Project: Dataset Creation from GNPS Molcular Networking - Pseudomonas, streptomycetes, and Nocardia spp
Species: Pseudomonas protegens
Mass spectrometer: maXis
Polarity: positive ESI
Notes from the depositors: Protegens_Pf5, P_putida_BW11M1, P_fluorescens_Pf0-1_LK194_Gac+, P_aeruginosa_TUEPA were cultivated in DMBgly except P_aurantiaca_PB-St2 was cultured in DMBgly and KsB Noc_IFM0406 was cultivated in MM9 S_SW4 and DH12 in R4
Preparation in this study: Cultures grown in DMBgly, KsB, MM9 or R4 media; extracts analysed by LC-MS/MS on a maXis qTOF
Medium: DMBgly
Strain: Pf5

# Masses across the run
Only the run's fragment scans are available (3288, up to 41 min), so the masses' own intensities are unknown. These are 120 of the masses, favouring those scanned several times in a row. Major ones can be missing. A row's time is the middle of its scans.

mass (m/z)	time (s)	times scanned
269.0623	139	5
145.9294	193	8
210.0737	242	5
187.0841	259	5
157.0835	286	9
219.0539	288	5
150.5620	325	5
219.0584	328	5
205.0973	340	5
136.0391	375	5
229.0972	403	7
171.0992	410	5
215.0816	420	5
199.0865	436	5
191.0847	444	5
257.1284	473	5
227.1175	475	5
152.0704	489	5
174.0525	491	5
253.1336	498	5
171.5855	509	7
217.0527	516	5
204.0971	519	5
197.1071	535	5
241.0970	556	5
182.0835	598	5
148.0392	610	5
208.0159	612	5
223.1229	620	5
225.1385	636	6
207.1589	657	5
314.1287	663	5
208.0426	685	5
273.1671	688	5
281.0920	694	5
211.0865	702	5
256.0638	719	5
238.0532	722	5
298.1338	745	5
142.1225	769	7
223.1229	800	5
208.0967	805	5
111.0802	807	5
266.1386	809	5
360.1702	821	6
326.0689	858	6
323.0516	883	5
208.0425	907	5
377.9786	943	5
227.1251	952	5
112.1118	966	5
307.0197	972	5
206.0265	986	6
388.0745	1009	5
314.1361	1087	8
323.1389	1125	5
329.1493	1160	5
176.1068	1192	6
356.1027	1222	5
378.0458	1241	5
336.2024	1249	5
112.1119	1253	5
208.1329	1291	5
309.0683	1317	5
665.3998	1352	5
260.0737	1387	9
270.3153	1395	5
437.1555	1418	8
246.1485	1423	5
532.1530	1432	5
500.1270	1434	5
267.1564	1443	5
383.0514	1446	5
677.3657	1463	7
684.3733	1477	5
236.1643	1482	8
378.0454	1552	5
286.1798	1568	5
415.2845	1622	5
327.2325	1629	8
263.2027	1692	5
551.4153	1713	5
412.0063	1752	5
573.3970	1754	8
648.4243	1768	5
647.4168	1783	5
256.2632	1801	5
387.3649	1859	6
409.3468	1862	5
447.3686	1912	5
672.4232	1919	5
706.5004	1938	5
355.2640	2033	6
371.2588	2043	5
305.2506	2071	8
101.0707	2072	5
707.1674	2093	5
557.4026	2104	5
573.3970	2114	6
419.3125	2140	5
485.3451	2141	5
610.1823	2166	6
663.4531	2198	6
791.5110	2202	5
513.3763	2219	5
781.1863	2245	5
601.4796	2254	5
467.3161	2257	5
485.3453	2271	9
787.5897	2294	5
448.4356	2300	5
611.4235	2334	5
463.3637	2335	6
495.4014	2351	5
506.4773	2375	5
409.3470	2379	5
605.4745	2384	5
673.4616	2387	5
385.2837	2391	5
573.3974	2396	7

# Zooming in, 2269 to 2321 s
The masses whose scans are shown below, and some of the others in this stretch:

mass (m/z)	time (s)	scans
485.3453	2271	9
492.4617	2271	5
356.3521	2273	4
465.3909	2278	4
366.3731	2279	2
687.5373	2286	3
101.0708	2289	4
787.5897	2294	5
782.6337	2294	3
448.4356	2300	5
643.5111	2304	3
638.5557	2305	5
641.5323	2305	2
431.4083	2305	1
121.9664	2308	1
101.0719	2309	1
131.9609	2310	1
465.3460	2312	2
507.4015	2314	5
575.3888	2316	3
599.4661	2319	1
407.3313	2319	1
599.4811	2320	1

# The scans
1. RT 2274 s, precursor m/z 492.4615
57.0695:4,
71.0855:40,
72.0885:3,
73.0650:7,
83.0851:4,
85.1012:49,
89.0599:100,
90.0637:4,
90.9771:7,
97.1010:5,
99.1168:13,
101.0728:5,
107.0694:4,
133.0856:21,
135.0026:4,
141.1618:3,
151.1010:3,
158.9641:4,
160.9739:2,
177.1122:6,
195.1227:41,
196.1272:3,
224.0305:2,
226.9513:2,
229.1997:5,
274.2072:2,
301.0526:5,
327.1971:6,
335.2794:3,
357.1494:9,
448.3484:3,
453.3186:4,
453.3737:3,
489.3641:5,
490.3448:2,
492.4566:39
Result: Tentative composition C28H62NO5+.
Fragment ions:
  71.0855 C5H11+
  73.0650 C4H9O+
  85.1012 C6H13+
  97.1010 C7H13+
  99.1168 C7H15+
  195.1227 C8H19O5+
Possible structures for C28H58O5 [M+NH4]+ (probability):
  1-[2-[2-[2-(2-decoxyethoxy)ethoxy]ethoxy]ethoxy]decane, CCCCCCCCCCOCCOCCOCCOCCOCCCCCCCCCC, p=19%
  2-[2-[2-(2-icosoxyethoxy)ethoxy]ethoxy]ethanol, CCCCCCCCCCCCCCCCCCCCOCCOCCOCCOCCO, p=15%
  none of these, p=66%

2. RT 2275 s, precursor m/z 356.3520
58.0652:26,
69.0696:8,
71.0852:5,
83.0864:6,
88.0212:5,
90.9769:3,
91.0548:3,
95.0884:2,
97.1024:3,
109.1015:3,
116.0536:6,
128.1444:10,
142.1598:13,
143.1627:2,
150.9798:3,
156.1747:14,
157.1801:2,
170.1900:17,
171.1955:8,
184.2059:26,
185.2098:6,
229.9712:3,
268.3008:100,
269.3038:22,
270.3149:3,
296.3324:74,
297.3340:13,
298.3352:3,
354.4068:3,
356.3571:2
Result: C22H46NO2+; most likely C22H45NO2 as [M+H]+. No structure assigned.
Fragment ions:
  58.0652 C3H8N+
  69.0696 C5H9+
  71.0852 C5H11+
  83.0864 C6H11+
  128.1444 C8H18N+
  142.1598 C9H20N+
  156.1747 C10H22N+
  170.1900 C11H24N+
  184.2059 C12H26N+
  268.3008 C18H38N+ loss of C4H8O2
  296.3324 C20H42N+ loss of C2H4O2
  356.3571 precursor

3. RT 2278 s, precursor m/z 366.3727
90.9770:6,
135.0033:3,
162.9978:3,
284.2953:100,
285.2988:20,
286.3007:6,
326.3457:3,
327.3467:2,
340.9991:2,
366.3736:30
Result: Likely N-cyclohexyloctadecanamide, CCCCCCCCCCCCCCCCCC(=O)NC1CCCCC1 or a close isomer (C24H47NO, [M+H]+). This scan alone may not settle the call.
Fragment ions:
  284.2953 C18H38NO+ loss of C6H10
  366.3736 precursor

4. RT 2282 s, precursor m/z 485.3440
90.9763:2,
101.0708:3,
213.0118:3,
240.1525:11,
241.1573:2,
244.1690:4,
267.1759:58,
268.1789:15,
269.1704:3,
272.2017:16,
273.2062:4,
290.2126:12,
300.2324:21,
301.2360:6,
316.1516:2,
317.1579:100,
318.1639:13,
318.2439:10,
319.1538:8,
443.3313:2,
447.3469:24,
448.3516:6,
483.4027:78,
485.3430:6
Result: Tentative composition C26H54NaO2S2+.

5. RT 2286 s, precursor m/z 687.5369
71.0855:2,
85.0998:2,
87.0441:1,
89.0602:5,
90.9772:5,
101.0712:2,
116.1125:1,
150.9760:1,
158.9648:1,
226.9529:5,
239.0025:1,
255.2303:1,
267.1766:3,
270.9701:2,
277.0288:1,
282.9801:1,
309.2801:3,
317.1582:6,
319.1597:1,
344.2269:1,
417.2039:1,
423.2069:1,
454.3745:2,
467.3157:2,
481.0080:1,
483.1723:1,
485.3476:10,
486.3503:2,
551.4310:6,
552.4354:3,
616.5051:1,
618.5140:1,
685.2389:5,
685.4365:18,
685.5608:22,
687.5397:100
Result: Tentative composition C37H76NaO9+. This ion alone may not settle the call.

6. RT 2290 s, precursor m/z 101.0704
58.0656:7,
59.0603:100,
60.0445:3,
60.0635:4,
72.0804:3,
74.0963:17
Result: C4H9N2O+; most likely C4H8N2O as [M+H]+. No structure assigned. Class: Carboxylic acids and derivatives.
Fragment ions:
  58.0656 C3H8N+ loss of HNCO
  59.0603 C2H7N2+ loss of C2H2O
Possible structures for C4H8N2O [M+H]+ (probability):
  N-(1-aminoethylidene)acetamide, CC(=O)N=C(C)N, p=10%
  N-(methyliminomethyl)acetamide, CN=CNC(C)=O, p=5%
  none of these, p=85%

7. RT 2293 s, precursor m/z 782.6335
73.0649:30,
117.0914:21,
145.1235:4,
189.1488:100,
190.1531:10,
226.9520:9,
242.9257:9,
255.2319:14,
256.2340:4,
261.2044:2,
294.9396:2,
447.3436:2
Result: Low-mass fragments fit 117.0914 C6H13O2+, 73.0649 C4H9O+.

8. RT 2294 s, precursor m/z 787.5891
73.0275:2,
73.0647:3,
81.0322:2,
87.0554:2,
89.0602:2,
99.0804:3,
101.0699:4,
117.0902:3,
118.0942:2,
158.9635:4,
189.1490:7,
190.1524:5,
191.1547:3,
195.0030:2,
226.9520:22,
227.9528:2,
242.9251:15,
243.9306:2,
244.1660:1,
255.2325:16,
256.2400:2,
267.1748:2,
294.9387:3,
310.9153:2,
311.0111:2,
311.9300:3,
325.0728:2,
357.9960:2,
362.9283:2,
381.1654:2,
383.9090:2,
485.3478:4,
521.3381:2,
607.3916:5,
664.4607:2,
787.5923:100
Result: Low-mass fragments fit 99.0804 C6H11O+, 89.0602 C4H9O2+, 87.0554 C3H7N2O+, 73.0647 C4H9O+.

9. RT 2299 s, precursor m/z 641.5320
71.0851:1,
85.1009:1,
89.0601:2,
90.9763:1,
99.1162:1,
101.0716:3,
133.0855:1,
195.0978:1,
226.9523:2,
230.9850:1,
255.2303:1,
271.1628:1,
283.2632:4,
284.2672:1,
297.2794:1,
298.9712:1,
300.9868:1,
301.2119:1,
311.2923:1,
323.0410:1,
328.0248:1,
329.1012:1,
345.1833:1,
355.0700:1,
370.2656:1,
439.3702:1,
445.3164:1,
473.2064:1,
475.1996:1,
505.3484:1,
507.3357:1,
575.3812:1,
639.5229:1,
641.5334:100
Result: Low-mass fragments fit 101.0716 C4H9N2O+, 89.0601 C4H9O2+, 85.1009 C6H13+, 71.0851 C5H11+. Often a marker: 89.0601 (polyethylene glycol unit); isomers are possible.

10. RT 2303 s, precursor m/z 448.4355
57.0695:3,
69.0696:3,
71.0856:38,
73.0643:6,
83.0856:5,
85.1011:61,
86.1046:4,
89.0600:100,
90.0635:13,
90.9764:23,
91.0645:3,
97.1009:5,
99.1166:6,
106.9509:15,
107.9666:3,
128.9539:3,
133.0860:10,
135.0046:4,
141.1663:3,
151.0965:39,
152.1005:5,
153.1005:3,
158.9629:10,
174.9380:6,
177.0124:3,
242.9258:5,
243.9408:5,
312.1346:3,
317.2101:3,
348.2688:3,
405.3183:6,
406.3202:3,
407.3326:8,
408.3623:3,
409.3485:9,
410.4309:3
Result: C26H58NO4+; most likely C26H54O4 as [M+NH4]+. No structure assigned. Class: Organooxygen compounds.
Fragment ions:
  71.0856 C5H11+
  73.0643 C4H9O+
  83.0856 C6H11+
  85.1011 C6H13+
  97.1009 C7H13+
  99.1166 C7H15+
  151.0965 C6H15O4+
Possible structures for C26H54O4 [M+NH4]+ (probability):
  2-[2-(2-icosoxyethoxy)ethoxy]ethanol, CCCCCCCCCCCCCCCCCCCCOCCOCCOCCO, p=49%
  1-[2-[2-(2-decoxyethoxy)ethoxy]ethoxy]decane, CCCCCCCCCCOCCOCCOCCOCCCCCCCCCC, p=7%
  CC(C)CCCC(C)CCOCCOCCOCCOCCC(C)CCCC(C)C, p=5%
  CC(C)CCCC(C)CCCC(C)CCCC(C)CCOCCOCCOCCO, p=5%
  none of these, p=34%

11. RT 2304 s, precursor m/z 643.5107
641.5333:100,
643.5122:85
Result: Composition C35H72NaO8+; not identified further. This ion alone may not settle the call.

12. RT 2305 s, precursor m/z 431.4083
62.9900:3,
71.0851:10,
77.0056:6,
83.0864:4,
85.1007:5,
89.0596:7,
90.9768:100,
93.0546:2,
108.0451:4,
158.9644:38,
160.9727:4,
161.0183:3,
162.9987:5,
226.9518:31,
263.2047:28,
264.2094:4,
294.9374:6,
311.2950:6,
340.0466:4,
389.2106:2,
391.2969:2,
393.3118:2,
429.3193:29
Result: Tentative composition C26H55O4+. This ion alone may not settle the call. Some main peaks are unassigned, so the spectrum may be mixed.

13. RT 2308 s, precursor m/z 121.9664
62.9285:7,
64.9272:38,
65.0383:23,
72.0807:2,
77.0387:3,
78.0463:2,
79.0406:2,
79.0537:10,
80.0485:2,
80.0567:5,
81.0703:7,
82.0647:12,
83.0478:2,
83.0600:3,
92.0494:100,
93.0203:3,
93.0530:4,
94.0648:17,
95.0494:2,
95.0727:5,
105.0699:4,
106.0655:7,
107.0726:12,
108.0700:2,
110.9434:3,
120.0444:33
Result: No annotation.

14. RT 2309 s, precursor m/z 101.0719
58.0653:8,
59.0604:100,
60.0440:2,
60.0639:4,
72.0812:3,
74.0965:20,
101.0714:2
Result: C4H9N2O+; most likely C4H8N2O as [M+H]+. No structure assigned.
Fragment ions:
  58.0653 C3H8N+ loss of HNCO
  59.0604 C2H7N2+ loss of C2H2O
  101.0714 precursor

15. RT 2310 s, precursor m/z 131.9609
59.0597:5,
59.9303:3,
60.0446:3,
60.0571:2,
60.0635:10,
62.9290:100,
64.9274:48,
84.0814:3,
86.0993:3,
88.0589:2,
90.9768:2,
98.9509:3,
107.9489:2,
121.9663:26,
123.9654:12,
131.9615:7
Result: Reads as inorganic or metal-containing ion.

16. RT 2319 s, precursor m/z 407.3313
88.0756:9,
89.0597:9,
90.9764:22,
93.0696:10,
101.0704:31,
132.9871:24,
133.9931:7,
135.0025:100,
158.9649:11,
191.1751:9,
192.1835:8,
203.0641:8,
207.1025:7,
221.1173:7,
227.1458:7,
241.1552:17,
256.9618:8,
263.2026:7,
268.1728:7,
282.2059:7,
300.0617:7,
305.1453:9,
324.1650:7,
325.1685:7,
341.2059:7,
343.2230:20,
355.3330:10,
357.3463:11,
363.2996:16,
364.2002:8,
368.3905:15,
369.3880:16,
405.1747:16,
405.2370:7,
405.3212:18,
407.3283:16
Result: Low-mass fragments fit 93.0696 C7H9+, 89.0597 C4H9O2+, 88.0756 C4H10NO+.

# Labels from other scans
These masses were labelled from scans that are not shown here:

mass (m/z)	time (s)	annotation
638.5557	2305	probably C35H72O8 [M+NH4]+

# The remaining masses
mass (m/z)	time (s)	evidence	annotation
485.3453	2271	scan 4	tentatively C26H54NaO2S2+
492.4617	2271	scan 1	tentatively C28H62NO5+
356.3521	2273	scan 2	probably C22H45NO2 [M+H]+
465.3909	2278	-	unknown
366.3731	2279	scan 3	likely N-cyclohexyloctadecanamide or an isomer, C24H47NO [M+H]+, usually a lab contaminant
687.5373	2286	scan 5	tentatively C37H76NaO9+
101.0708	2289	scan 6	probably C4H8N2O [M+H]+
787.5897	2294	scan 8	unknown
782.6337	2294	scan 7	unknown
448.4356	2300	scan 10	probably C26H54O4 [M+NH4]+
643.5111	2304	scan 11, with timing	probably [M+Na]+ of the molecule that gives 638.5557 (C35H72O8)
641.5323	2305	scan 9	unknown
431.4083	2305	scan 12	tentatively C26H55O4+ (the spectrum may be mixed)
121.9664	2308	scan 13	unknown
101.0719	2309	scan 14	probably C4H8N2O [M+H]+
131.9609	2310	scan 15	probably an inorganic or metal-containing ion
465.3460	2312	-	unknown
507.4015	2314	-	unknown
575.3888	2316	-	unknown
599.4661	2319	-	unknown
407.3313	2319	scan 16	unknown
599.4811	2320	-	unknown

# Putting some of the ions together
- At 2305 s, 2 masses probably come from one molecule, C35H72O8: 638.5557 [M+NH4]+ and 643.5111 [M+Na]+.